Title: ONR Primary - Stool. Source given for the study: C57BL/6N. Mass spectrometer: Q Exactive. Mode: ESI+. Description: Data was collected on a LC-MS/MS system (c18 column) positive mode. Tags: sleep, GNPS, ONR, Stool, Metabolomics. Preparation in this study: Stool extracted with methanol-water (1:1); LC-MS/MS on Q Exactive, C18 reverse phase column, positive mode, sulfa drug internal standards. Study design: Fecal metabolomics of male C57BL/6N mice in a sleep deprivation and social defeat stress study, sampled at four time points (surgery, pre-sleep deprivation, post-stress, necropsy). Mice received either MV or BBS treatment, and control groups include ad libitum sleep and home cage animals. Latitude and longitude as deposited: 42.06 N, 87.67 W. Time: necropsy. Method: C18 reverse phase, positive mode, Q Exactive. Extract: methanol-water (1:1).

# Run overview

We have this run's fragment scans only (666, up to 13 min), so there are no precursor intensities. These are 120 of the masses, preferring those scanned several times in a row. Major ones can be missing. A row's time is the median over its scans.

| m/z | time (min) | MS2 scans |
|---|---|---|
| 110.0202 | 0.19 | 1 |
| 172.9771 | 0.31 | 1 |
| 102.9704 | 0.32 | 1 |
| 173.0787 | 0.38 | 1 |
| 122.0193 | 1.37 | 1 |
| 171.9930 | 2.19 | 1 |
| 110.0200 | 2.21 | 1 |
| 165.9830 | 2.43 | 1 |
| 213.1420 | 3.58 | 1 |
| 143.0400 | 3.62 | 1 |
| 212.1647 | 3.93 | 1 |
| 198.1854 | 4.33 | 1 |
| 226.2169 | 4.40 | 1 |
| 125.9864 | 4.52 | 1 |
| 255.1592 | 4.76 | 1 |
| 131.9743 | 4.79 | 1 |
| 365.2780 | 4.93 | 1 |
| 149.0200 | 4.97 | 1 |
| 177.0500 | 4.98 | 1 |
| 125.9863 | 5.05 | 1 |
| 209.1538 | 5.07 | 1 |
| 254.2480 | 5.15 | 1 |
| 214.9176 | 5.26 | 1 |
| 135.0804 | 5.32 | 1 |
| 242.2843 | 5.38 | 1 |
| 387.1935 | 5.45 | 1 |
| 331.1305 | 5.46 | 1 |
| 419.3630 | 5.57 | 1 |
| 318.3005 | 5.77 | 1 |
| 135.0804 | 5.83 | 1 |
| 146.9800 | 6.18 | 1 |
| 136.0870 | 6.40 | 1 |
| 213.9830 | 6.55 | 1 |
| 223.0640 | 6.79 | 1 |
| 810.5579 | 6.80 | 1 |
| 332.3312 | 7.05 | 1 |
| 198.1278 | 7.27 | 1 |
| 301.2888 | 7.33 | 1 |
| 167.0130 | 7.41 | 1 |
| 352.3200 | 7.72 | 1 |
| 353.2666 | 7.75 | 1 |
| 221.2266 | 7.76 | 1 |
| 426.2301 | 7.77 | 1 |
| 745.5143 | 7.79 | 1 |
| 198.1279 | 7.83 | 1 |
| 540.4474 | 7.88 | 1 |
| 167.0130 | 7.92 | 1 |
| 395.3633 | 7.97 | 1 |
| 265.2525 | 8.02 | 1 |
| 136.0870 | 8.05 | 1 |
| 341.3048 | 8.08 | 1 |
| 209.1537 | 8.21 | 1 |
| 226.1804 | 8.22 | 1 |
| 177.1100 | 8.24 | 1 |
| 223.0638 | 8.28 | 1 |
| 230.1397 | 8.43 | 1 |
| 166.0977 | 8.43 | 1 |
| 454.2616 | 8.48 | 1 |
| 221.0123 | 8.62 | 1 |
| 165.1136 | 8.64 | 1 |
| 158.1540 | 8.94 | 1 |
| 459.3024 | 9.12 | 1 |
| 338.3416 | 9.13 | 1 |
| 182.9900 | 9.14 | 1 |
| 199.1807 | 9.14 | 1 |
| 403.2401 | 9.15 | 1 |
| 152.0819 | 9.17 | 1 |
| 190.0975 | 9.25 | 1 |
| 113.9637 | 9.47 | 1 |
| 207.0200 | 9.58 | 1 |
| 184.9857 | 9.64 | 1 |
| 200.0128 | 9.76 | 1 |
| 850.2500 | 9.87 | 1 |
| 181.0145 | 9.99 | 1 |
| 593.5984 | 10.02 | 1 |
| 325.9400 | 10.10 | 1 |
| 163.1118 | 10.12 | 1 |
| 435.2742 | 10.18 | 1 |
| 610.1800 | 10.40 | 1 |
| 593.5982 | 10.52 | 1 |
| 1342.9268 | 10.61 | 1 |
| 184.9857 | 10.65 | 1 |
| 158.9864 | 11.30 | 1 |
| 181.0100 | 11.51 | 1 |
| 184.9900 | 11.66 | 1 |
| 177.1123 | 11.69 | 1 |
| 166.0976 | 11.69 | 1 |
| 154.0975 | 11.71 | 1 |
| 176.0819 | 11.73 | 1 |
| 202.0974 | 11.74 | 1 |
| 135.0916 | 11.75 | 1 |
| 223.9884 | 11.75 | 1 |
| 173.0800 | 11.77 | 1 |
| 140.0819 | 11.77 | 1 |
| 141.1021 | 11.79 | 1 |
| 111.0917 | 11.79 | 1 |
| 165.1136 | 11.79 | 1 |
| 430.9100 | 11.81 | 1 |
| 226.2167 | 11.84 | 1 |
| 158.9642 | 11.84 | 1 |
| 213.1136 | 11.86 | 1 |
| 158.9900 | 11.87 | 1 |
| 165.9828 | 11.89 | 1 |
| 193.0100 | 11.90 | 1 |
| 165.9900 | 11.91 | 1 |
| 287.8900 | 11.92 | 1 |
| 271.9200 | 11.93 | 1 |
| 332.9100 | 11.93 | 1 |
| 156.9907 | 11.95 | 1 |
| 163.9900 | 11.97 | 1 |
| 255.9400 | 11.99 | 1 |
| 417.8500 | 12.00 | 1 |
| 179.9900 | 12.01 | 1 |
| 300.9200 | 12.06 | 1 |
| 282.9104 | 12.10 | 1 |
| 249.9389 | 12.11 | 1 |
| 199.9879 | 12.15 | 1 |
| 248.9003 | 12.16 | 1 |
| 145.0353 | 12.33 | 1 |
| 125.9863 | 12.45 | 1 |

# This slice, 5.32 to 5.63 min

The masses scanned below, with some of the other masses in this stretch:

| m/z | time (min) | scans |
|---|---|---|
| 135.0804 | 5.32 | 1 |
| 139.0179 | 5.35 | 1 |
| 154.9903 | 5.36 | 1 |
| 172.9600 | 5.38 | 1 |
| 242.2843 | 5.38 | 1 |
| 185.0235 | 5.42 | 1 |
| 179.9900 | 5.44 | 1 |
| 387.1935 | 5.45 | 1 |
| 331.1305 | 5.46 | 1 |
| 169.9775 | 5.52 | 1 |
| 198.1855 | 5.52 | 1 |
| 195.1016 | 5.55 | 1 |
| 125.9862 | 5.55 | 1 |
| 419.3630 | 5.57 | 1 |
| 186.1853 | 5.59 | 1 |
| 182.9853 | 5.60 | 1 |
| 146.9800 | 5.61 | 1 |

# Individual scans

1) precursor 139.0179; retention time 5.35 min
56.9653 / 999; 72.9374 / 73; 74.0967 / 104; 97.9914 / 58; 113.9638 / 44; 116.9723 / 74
Likely inorganic or metal-containing ion. Confidence 0.80.

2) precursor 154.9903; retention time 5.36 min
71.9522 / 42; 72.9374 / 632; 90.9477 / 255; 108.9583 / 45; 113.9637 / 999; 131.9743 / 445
Likely inorganic or metal-containing ion. Confidence 0.80.

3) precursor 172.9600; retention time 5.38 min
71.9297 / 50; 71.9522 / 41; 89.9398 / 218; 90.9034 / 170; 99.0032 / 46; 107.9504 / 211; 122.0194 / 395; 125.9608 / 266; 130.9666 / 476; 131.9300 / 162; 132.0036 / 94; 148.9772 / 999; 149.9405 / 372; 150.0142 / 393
Likely inorganic or metal-containing ion. Confidence 0.80.

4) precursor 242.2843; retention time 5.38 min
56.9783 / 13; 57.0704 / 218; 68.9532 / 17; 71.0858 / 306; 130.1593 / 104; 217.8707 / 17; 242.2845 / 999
The ion is C16H36N+. Confidence 1.00. Class: Organonitrogen compounds.
Peaks: 57.0704 C4H9+; 71.0858 C5H11+; 130.1593 C8H20N+; 242.2845 precursor

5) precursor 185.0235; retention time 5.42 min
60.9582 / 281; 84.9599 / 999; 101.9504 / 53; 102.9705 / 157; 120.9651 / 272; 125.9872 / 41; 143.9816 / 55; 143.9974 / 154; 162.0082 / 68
Likely inorganic or metal-containing ion. Confidence 0.80.

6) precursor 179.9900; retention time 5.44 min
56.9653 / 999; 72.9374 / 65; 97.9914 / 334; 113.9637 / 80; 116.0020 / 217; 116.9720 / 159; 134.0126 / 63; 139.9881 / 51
Likely inorganic or metal-containing ion. Confidence 0.80.

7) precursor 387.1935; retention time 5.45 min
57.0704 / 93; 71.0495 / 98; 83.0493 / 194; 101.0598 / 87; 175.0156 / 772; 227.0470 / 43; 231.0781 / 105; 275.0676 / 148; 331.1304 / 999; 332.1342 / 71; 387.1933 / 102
Tentative composition C21H27N2O5+. Confidence 0.75.
Peaks: 57.0704 C4H9+; 71.0495 C4H7O+; 83.0493 C5H7O+; 101.0598 C5H9O2+; 275.0676 C13H11N2O5+; 331.1304 C17H19N2O5+; 387.1933 precursor

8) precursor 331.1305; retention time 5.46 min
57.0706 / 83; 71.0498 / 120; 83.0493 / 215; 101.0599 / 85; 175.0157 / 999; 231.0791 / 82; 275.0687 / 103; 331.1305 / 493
Mass differences fit C4H8 to 275.0687. Small ions: 71.0498 C4H7O+, 57.0706 C4H9+. Tentative formulas, best first: C20H20NaO3+ 0.17.

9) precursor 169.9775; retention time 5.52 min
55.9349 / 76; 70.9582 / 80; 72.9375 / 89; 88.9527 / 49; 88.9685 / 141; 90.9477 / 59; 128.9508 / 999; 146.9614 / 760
Likely inorganic or metal-containing ion. Confidence 0.80.

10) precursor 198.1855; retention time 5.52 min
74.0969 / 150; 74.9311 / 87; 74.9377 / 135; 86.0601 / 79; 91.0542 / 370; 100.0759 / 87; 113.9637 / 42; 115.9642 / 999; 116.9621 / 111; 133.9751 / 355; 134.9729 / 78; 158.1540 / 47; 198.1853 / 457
Tentative composition C12H24NO+. A better scan would help confirm this. Much of the strong signal is not assigned to this ion.

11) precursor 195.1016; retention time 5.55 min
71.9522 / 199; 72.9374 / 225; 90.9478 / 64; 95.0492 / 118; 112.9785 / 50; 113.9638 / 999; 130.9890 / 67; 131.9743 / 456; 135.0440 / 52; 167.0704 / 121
C11H15O3+; most likely C11H14O3 as [M+H]+. No structure assigned. Much of the strong signal is not assigned to this ion.

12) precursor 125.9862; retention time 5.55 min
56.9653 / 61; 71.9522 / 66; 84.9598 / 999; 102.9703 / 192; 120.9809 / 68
Likely calcium adduct ion: CaC3H4NO2+. Confidence 0.65.

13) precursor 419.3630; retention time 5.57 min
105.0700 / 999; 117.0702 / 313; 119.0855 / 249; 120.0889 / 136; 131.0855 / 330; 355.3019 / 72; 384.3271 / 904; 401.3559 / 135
C26H47N2O2+; most likely C26H46N2O2 as [M+H]+. No structure assigned. Confidence 0.82.
Peaks: 105.0700 C8H9+; 117.0702 C9H9+; 119.0855 C9H11+; 131.0855 C10H11+; 355.3019 C25H39O+; 384.3271 C26H42NO+

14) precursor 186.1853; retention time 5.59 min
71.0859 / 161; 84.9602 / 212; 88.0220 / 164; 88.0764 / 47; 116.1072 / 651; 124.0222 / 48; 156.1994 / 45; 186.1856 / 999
C11H24NO+; most likely C11H23NO as [M+H]+. No structure assigned. Confidence 0.99.
Peaks: 71.0859 C5H11+; 88.0764 C4H10NO+; 116.1072 C6H14NO+; 186.1856 precursor
Candidates for C11H23NO [M+H]+, with the chance of each: 0.12 CCC(C)CNC(=O)C(C)C(C)C (in silico); 0.08 N-[(2S)-2-methylbutyl]hexanamide, CCCCCC(=O)NCC(C)CC; 0.08 3-methyl-N-(2-methylbutyl)pentanamide, CCC(C)CNC(=O)CC(C)CC; 0.07 N-pentylhexanamide, CCCCCNC(=O)CCCCC; 0.65 other

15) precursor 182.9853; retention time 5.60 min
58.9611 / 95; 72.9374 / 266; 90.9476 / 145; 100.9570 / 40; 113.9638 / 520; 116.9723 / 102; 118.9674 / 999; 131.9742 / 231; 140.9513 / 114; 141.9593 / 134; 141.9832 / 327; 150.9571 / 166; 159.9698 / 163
Likely inorganic or metal-containing ion. Confidence 0.80.

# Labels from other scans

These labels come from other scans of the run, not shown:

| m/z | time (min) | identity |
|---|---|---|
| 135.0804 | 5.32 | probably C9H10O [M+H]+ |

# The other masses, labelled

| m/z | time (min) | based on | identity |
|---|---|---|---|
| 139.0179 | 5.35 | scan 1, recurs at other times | probably an inorganic or metal-containing ion (perhaps background, or a peak's tail) |
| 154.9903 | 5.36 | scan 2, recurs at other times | probably an inorganic or metal-containing ion (perhaps background, or a peak's tail) |
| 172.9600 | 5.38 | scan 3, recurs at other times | probably an inorganic or metal-containing ion (perhaps background, or a peak's tail) |
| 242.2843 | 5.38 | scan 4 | C16H36N+ |
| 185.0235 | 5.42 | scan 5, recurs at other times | probably an inorganic or metal-containing ion (perhaps background, or a peak's tail) |
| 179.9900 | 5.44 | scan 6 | probably an inorganic or metal-containing ion |
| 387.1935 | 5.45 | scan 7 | tentatively C21H27N2O5+ |
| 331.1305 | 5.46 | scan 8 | unlabelled |
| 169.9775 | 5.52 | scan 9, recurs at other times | probably an inorganic or metal-containing ion (perhaps background, or a peak's tail) |
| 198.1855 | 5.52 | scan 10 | tentatively C12H24NO+ (the spectrum may be mixed) |
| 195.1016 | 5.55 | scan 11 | probably C11H14O3 [M+H]+ (the spectrum may be mixed) |
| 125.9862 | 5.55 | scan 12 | probably a calcium adduct ion |
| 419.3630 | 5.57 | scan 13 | probably C26H46N2O2 [M+H]+ |
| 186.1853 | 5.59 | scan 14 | probably C11H23NO [M+H]+ |
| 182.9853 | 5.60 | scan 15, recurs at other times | probably an inorganic or metal-containing ion (perhaps background, or a peak's tail) |
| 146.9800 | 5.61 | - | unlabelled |